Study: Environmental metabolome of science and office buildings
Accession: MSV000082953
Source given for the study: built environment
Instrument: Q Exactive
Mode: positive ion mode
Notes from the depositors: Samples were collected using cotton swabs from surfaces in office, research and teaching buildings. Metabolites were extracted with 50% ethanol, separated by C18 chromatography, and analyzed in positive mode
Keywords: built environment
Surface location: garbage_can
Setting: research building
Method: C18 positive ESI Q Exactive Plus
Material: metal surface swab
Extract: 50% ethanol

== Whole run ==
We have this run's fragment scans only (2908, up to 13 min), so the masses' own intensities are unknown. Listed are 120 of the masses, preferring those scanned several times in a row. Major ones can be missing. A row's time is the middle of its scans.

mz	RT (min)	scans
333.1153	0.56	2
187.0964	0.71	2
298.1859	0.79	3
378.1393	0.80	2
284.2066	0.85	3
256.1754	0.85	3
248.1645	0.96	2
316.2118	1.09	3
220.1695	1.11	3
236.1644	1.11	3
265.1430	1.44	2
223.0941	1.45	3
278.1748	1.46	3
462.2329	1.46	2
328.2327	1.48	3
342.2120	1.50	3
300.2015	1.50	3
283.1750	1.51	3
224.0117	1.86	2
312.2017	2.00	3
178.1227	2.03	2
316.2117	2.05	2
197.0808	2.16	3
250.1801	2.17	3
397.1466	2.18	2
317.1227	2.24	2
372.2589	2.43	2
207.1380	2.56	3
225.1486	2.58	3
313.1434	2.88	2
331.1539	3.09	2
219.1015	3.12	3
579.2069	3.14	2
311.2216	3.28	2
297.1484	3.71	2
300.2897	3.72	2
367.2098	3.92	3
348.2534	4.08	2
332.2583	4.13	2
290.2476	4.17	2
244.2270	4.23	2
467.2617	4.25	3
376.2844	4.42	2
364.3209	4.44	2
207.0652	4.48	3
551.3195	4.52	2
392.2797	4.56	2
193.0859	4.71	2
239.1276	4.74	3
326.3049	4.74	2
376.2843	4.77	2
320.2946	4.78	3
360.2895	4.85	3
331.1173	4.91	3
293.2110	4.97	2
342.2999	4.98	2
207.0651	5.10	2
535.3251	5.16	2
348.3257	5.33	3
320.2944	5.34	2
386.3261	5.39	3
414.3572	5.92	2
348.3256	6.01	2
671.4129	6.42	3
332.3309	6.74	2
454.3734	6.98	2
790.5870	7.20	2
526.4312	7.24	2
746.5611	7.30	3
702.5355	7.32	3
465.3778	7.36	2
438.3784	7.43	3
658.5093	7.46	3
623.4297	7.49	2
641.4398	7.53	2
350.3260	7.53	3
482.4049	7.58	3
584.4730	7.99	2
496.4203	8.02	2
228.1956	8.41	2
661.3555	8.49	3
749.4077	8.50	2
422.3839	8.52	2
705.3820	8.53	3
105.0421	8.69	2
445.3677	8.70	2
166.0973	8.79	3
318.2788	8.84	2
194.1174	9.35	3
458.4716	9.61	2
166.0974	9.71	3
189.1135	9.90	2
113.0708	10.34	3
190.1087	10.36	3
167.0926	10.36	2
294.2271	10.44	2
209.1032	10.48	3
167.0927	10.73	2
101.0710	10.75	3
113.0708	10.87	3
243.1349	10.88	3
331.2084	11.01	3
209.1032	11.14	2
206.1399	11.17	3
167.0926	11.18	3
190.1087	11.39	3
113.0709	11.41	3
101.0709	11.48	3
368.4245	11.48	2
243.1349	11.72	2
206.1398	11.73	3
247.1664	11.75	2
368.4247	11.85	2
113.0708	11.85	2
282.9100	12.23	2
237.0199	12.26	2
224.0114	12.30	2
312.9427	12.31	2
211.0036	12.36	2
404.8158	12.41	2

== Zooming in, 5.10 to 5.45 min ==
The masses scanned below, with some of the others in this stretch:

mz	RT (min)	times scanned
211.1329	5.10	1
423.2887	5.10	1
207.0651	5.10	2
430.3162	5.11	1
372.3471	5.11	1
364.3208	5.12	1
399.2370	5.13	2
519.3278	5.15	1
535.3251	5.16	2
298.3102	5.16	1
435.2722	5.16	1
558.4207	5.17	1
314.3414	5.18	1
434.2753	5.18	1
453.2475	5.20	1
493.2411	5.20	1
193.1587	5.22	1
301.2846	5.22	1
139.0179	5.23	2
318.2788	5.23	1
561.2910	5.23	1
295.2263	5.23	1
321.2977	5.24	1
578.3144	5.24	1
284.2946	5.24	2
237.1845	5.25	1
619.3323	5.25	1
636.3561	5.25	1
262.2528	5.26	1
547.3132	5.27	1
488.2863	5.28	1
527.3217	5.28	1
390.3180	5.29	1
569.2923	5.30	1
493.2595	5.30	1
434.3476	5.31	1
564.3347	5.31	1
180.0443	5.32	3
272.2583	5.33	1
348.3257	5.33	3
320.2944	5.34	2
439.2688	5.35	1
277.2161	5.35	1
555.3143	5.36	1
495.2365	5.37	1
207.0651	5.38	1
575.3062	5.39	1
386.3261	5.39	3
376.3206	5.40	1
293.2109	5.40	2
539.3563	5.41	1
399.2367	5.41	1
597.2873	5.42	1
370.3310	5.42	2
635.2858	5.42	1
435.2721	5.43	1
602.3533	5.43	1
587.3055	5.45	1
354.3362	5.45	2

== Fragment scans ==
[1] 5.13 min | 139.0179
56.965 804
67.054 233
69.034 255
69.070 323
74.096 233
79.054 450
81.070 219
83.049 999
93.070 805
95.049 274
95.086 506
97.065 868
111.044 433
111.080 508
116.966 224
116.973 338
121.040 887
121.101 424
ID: Not annotated.

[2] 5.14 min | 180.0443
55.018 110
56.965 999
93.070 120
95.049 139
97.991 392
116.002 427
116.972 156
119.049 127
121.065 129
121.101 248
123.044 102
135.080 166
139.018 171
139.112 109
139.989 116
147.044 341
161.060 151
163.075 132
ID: By mass alone: 55.018 C3H3O+.

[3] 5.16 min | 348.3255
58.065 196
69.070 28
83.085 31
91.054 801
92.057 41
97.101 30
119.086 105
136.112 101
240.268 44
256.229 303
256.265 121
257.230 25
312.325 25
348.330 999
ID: By mass alone: 136.112 C9H14N+, 119.086 C9H11+, 91.054 C7H7+, 58.065 C3H8N+. Possible markers: 91.054 (benzyl or tropylium).

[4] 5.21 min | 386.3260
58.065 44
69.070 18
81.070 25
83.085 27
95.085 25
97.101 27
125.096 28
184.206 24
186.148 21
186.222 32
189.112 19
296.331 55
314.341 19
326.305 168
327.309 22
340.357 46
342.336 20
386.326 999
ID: Ion formula probably C22H44NO4+.
Assigned peaks:
- m/z 58.065 C3H8N+
- m/z 69.070 C5H9+
- m/z 81.070 C6H9+
- m/z 83.085 C6H11+
- m/z 95.085 C7H11+
- m/z 97.101 C7H13+
- m/z 125.096 C8H13O+
- m/z 184.206 C12H26N+
- m/z 186.148 C10H20NO2+
- m/z 186.222 C12H28N+
- m/z 189.112 C9H17O4+
- m/z 296.331 C20H42N+ (loss of C2H2O4)
- m/z 314.341 C20H44NO+ (loss of C2O3)
- m/z 326.305 C20H40NO2+ (loss of C2H4O2)
- m/z 342.336 C21H44NO2+ (loss of CO2)
- m/z 386.326 C22H44NO4+ precursor

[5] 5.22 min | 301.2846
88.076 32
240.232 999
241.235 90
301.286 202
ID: Likely lauramidopropyl dimethylamine oxide, CCCCCCCCCCCC(=O)NCCC[N+](C)(C)[O-] or a close isomer (C17H36N2O2, [M+H]+).
Assigned peaks:
- m/z 240.232 C15H30NO+ (loss of C2H7NO)
- m/z 301.286 C17H37N2O2+ precursor

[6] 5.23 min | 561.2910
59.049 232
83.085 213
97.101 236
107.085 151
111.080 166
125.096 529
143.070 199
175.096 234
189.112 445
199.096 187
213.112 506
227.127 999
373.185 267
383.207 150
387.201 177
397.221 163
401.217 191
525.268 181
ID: Ion formula probably C27H45O12+.
Assigned peaks:
- m/z 59.049 C3H7O+
- m/z 83.085 C6H11+
- m/z 97.101 C7H13+
- m/z 107.085 C8H11+
- m/z 111.080 C7H11O+
- m/z 125.096 C8H13O+
- m/z 143.070 C7H11O3+
- m/z 175.096 C8H15O4+
- m/z 189.112 C9H17O4+
- m/z 199.096 C10H15O4+
- m/z 213.112 C11H17O4+
- m/z 227.127 C12H19O4+
- m/z 373.185 C18H29O8+
- m/z 383.207 C20H31O7+
- m/z 387.201 C19H31O8+
- m/z 397.221 C21H33O7+
- m/z 401.217 C20H33O8+
- m/z 525.268 C27H41O10+ (loss of 2 H2O)

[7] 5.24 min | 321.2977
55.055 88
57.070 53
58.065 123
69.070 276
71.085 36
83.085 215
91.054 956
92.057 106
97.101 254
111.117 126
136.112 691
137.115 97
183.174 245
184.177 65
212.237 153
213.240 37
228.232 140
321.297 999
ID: By mass alone: 111.117 C8H15+, 97.101 C7H13+, 91.054 C7H7+, 83.085 C6H11+, 69.070 C5H9+, 58.065 C3H8N+, 57.070 C4H9+, 55.055 C4H7+. Possible markers: 91.054 (benzyl or tropylium).

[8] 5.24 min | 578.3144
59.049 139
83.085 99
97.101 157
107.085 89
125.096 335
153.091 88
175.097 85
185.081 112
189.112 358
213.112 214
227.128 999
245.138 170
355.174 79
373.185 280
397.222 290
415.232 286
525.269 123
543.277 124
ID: Ion formula probably C27H48NO12+.
Assigned peaks:
- m/z 59.049 C3H7O+
- m/z 83.085 C6H11+
- m/z 97.101 C7H13+
- m/z 107.085 C8H11+
- m/z 125.096 C8H13O+
- m/z 153.091 C9H13O2+
- m/z 175.097 C8H15O4+
- m/z 185.081 C9H13O4+
- m/z 189.112 C9H17O4+
- m/z 213.112 C11H17O4+
- m/z 227.128 C12H19O4+
- m/z 245.138 C12H21O5+
- m/z 355.174 C18H27O7+
- m/z 373.185 C18H29O8+
- m/z 397.222 C21H33O7+
- m/z 415.232 C21H35O8+
- m/z 525.269 C27H41O10+ (loss of 2 H2O + NH3)

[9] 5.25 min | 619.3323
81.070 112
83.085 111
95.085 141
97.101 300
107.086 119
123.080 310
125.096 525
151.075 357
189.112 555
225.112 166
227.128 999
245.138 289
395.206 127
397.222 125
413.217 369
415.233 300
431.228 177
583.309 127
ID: Ion formula probably C30H51O13+.
Assigned peaks:
- m/z 81.070 C6H9+
- m/z 83.085 C6H11+
- m/z 95.085 C7H11+
- m/z 97.101 C7H13+
- m/z 107.086 C8H11+
- m/z 123.080 C8H11O+
- m/z 125.096 C8H13O+
- m/z 151.075 C9H11O2+
- m/z 189.112 C9H17O4+
- m/z 225.112 C12H17O4+
- m/z 227.128 C12H19O4+
- m/z 245.138 C12H21O5+
- m/z 395.206 C21H31O7+
- m/z 397.222 C21H33O7+
- m/z 413.217 C21H33O8+
- m/z 415.233 C21H35O8+
- m/z 431.228 C21H35O9+
- m/z 583.309 C30H47O11+ (loss of 2 H2O)

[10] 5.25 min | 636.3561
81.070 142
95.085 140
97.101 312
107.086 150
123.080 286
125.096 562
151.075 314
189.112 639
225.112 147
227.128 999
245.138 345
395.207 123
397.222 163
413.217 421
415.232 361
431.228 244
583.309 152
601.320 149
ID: Ion formula probably C30H54NO13+.
Assigned peaks:
- m/z 81.070 C6H9+
- m/z 95.085 C7H11+
- m/z 97.101 C7H13+
- m/z 107.086 C8H11+
- m/z 123.080 C8H11O+
- m/z 125.096 C8H13O+
- m/z 151.075 C9H11O2+
- m/z 189.112 C9H17O4+
- m/z 225.112 C12H17O4+
- m/z 227.128 C12H19O4+
- m/z 245.138 C12H21O5+
- m/z 397.222 C21H33O7+
- m/z 413.217 C21H33O8+
- m/z 415.232 C21H35O8+
- m/z 431.228 C21H35O9+
- m/z 601.320 C30H49O12+ (loss of H2O + NH3)

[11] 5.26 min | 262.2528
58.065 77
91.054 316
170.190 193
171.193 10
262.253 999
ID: The ion is C18H32N+.
Assigned peaks:
- m/z 58.065 C3H8N+
- m/z 91.054 C7H7+
- m/z 170.190 C11H24N+ (loss of C7H8)
- m/z 262.253 C18H32N+ precursor

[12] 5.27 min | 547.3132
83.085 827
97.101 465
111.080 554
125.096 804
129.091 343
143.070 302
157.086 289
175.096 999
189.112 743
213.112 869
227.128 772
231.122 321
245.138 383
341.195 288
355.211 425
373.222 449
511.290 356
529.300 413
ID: Ion formula probably C27H47O11+.
Assigned peaks:
- m/z 83.085 C6H11+
- m/z 97.101 C7H13+
- m/z 111.080 C7H11O+
- m/z 125.096 C8H13O+
- m/z 129.091 C7H13O2+
- m/z 143.070 C7H11O3+
- m/z 157.086 C8H13O3+
- m/z 175.096 C8H15O4+
- m/z 189.112 C9H17O4+
- m/z 213.112 C11H17O4+
- m/z 227.128 C12H19O4+
- m/z 231.122 C11H19O5+
- m/z 245.138 C12H21O5+
- m/z 341.195 C18H29O6+
- m/z 355.211 C19H31O6+
- m/z 373.222 C19H33O7+
- m/z 511.290 C27H43O9+ (loss of 2 H2O)
- m/z 529.300 C27H45O10+ (loss of H2O)

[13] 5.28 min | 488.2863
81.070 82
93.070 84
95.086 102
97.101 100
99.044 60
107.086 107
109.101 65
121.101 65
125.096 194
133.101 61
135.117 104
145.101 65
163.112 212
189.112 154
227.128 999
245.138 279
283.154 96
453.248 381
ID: Ion formula probably C24H42NO9+. This ion alone may not settle the call.
Assigned peaks:
- m/z 81.070 C6H9+
- m/z 93.070 C7H9+
- m/z 95.086 C7H11+
- m/z 97.101 C7H13+
- m/z 99.044 C5H7O2+
- m/z 107.086 C8H11+
- m/z 109.101 C8H13+
- m/z 121.101 C9H13+
- m/z 125.096 C8H13O+
- m/z 133.101 C10H13+
- m/z 135.117 C10H15+
- m/z 145.101 C11H13+
- m/z 163.112 C11H15O+
- m/z 189.112 C9H17O4+
- m/z 227.128 C12H19O4+
- m/z 245.138 C12H21O5+
- m/z 283.154 C15H23O5+
- m/z 453.248 C24H37O8+ (loss of H2O + NH3)

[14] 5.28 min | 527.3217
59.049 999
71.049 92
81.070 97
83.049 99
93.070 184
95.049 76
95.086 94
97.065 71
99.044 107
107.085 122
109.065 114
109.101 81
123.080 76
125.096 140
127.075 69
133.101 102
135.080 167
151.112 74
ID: Ion C28H47O9+, likely [M+H]+ of C28H46O9; structure open.
Assigned peaks:
- m/z 59.049 C3H7O+
- m/z 71.049 C4H7O+
- m/z 81.070 C6H9+
- m/z 83.049 C5H7O+
- m/z 93.070 C7H9+
- m/z 95.049 C6H7O+
- m/z 95.086 C7H11+
- m/z 97.065 C6H9O+
- m/z 99.044 C5H7O2+
- m/z 107.085 C8H11+
- m/z 109.065 C7H9O+
- m/z 109.101 C8H13+
- m/z 123.080 C8H11O+
- m/z 125.096 C8H13O+
- m/z 127.075 C7H11O2+
- m/z 133.101 C10H13+
- m/z 135.080 C9H11O+
- m/z 151.112 C10H15O+

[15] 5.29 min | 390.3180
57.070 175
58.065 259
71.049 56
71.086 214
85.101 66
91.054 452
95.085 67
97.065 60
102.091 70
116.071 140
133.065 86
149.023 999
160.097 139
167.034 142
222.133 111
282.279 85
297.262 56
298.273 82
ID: By mass alone: 160.097 C7H14NO3+, 116.071 C5H10NO2+, 102.091 C5H12NO+, 97.065 C6H9O+, 95.085 C7H11+, 91.054 C7H7+, 85.101 C6H13+, 71.086 C5H11+, 71.049 C4H7O+, 58.065 C3H8N+, 57.070 C4H9+. Possible markers: 91.054 (benzyl or tropylium).

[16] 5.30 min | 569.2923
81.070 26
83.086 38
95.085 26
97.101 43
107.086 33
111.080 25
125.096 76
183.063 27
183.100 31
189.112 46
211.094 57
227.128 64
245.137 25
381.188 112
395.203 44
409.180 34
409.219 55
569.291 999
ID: Ion formula probably C27H46NaO11+.
Assigned peaks:
- m/z 81.070 C6H9+
- m/z 83.086 C6H11+
- m/z 95.085 C7H11+
- m/z 97.101 C7H13+
- m/z 107.086 C8H11+
- m/z 111.080 C7H11O+
- m/z 125.096 C8H13O+
- m/z 183.063 C7H12NaO4+
- m/z 183.100 C8H16NaO3+
- m/z 189.112 C9H17O4+
- m/z 211.094 C9H16NaO4+
- m/z 227.128 C12H19O4+
- m/z 245.137 C12H21O5+
- m/z 381.188 C18H30NaO7+
- m/z 395.203 C19H32NaO7+
- m/z 409.219 C20H34NaO7+
- m/z 569.291 C27H46NaO11+ precursor

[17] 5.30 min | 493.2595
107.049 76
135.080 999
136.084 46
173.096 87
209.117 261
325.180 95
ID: Ion C30H37O6+, likely [M+H]+ of C30H36O6; structure open.
Assigned peaks:
- m/z 107.049 C7H7O+
- m/z 135.080 C9H11O+
- m/z 173.096 C12H13O+
- m/z 209.117 C12H17O3+
- m/z 325.180 C21H25O3+
Candidates for C30H36O6 [M+H]+, with the chance of each:
- C=C(C)c1ccc(OCC(O)COc2ccc(C(C)(C)c3ccc(OCC(O)CO)cc3)cc2)cc1 (in silico) (0.18)
- none of these (0.82)

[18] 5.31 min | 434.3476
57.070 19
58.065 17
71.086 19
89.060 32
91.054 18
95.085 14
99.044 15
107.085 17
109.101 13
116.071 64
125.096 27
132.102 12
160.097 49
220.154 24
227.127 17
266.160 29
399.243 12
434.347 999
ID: Ion formula probably C23H48NO6+.
Assigned peaks:
- m/z 57.070 C4H9+
- m/z 58.065 C3H8N+
- m/z 71.086 C5H11+
- m/z 91.054 C7H7+
- m/z 95.085 C7H11+
- m/z 99.044 C5H7O2+
- m/z 107.085 C8H11+
- m/z 109.101 C8H13+
- m/z 116.071 C5H10NO2+
- m/z 125.096 C8H13O+
- m/z 132.102 C6H14NO2+
- m/z 160.097 C7H14NO3+
- m/z 220.154 C10H22NO4+
- m/z 227.127 C12H19O4+
- m/z 266.160 C11H24NO6+
- m/z 434.347 C23H48NO6+ precursor

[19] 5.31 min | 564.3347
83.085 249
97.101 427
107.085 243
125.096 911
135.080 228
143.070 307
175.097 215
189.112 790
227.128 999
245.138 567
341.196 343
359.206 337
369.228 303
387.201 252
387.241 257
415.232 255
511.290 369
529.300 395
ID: Ion formula probably C27H50NO11+.
Assigned peaks:
- m/z 83.085 C6H11+
- m/z 97.101 C7H13+
- m/z 107.085 C8H11+
- m/z 125.096 C8H13O+
- m/z 135.080 C9H11O+
- m/z 143.070 C7H11O3+
- m/z 175.097 C8H15O4+
- m/z 189.112 C9H17O4+
- m/z 227.128 C12H19O4+
- m/z 245.138 C12H21O5+
- m/z 341.196 C18H29O6+
- m/z 359.206 C18H31O7+
- m/z 369.228 C20H33O6+
- m/z 387.201 C19H31O8+
- m/z 415.232 C21H35O8+
- m/z 511.290 C27H43O9+ (loss of 2 H2O + NH3)
- m/z 529.300 C27H45O10+ (loss of H2O + NH3)

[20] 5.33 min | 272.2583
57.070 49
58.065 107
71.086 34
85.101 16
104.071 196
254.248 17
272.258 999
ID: Likely 2-(Dodecyldimethylammonio)acetate, CCCCCCCCCCCC[N+](C)(C)CC(=O)[O-] or a close isomer (C16H33NO2, [M+H]+).
Assigned peaks:
- m/z 57.070 C4H9+
- m/z 58.065 C3H8N+
- m/z 71.086 C5H11+
- m/z 85.101 C6H13+
- m/z 104.071 C4H10NO2+
- m/z 254.248 C16H32NO+ (loss of H2O)
- m/z 272.258 C16H34NO2+ precursor

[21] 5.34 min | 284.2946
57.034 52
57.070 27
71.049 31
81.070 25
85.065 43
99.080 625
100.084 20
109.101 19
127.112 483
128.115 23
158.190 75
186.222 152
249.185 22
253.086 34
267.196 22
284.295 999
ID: Ion C18H38NO+, likely [M]+ of C18H38NO; structure open.
Assigned peaks:
- m/z 57.034 C3H5O+
- m/z 57.070 C4H9+
- m/z 71.049 C4H7O+
- m/z 85.065 C5H9O+
- m/z 99.080 C6H11O+
- m/z 127.112 C8H15O+
- m/z 158.190 C10H24N+
- m/z 186.222 C12H28N+ (loss of C6H10O)
- m/z 284.295 C18H38NO+ precursor
Candidates for C18H38NO [M]+, with the chance of each:
- CCCCCCCCCC[N+](C)(C)CCCCC(C)=O (in silico) (0.21)
- none of these (0.79)

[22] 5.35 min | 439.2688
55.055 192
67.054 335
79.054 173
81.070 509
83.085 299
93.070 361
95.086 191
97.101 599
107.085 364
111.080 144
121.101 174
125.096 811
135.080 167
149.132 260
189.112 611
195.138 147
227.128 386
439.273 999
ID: Formula candidates: C24H39O7+, score 0.87. Under C24H39O7+: fragments: 227.128 C12H19O4+, 195.138 C12H19O2+, 189.112 C9H17O4+, 149.132 C11H17+, 135.080 C9H11O+, 125.096 C8H13O+, 121.101 C9H13+, 111.080 C7H11O+, 107.085 C8H11+, 97.101 C7H13+, 95.086 C7H11+, 93.070 C7H9+, 83.085 C6H11+, 81.070 C6H9+, 79.054 C6H7+, 67.054 C5H7+, 55.055 C4H7+.

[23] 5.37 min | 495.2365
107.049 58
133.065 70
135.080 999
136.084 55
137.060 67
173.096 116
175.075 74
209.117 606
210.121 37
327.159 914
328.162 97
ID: Ion C29H35O7+, likely [M+H]+ of C29H34O7; structure open. Class: Benzene and substituted derivatives.
Assigned peaks:
- m/z 107.049 C7H7O+
- m/z 133.065 C9H9O+
- m/z 135.080 C9H11O+
- m/z 137.060 C8H9O2+
- m/z 173.096 C12H13O+
- m/z 175.075 C11H11O2+
- m/z 209.117 C12H17O3+
- m/z 327.159 C20H23O4+
Candidates for C29H34O7 [M+H]+, with the chance of each:
- CC(=O)c1ccc(OCC(O)COc2ccc(C(C)(C)c3ccc(OCC(O)CO)cc3)cc2)cc1 (in silico) (0.21)
- none of these (0.79)

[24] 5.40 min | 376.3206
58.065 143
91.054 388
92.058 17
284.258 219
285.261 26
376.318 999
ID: Formula candidates: C24H42NO2+, score 0.88. If right, neutral C24H41NO2, [M+H]+. Under C24H42NO2+: fragment formulas: 284.258 C17H34NO2+, 91.054 C7H7+, 58.065 C3H8N+.

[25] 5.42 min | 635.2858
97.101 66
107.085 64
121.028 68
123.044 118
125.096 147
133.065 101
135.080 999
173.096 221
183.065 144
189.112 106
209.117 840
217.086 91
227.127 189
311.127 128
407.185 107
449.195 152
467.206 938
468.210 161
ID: Formula candidates: C36H43O10+, score 0.43. By mass alone: 135.080 C9H11O+, 125.096 C8H13O+, 123.044 C7H7O2+, 107.085 C8H11+, 97.101 C7H13+.

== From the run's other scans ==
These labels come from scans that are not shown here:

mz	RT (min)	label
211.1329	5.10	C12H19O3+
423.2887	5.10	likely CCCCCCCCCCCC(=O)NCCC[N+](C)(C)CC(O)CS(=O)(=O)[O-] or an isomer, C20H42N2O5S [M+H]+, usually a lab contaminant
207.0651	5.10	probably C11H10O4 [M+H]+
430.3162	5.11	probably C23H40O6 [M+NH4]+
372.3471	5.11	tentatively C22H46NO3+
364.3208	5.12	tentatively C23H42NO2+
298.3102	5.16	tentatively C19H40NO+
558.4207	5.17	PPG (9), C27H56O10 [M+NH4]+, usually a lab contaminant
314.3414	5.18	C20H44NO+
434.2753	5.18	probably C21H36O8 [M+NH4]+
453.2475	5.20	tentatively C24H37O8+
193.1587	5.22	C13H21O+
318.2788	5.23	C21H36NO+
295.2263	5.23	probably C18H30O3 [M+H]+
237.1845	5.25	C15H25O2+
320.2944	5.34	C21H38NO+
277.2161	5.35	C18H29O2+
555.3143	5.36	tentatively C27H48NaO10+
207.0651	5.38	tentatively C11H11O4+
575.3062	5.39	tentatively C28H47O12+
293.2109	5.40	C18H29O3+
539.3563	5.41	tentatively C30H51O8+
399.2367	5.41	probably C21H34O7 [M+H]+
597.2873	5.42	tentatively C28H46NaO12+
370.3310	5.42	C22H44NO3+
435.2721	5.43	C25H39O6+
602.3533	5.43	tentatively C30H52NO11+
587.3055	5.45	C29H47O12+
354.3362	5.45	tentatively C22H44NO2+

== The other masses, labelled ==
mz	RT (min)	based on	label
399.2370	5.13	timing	probably [M+H-H2O]+ of the molecule that gives 434.2753 (C21H36O8)
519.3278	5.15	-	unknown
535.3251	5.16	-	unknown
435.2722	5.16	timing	probably [M+Na]+ of the molecule that gives 430.3162 (C23H40O6)
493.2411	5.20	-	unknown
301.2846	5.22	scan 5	likely lauramidopropyl dimethylamine oxide or an isomer, C17H36N2O2 [M+H]+, usually a lab contaminant
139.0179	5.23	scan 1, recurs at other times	unknown (perhaps background, or a peak's tail)
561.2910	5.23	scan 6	tentatively C27H45O12+
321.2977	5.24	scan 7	unknown
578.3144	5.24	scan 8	tentatively C27H48NO12+
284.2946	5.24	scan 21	probably C18H38NO [M]+
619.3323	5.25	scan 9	tentatively C30H51O13+
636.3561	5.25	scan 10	tentatively C30H54NO13+
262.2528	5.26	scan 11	C18H32N+
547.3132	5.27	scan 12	tentatively C27H47O11+
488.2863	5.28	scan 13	tentatively C24H42NO9+
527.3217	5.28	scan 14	probably C28H46O9 [M+H]+
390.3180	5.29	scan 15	unknown
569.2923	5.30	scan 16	tentatively C27H46NaO11+
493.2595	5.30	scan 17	probably C30H36O6 [M+H]+
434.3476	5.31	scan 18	tentatively C23H48NO6+
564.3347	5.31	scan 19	tentatively C27H50NO11+
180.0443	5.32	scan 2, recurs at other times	unknown (perhaps background, or a peak's tail)
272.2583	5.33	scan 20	likely 2-(Dodecyldimethylammonio)acetate or an isomer, C16H33NO2 [M+H]+, usually a lab contaminant
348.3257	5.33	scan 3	unknown
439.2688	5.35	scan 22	unknown
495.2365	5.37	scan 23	probably C29H34O7 [M+H]+
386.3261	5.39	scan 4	tentatively C22H44NO4+
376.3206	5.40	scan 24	unknown
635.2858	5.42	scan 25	unknown

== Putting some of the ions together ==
- At 5.11 min, 2 masses probably come from one molecule, C23H40O6: 430.3162 [M+NH4]+ and 435.2722 [M+Na]+.
- At 5.18 min, 2 masses probably come from one molecule, C21H36O8: 434.2753 [M+NH4]+ and 399.2370 [M+H-H2O]+.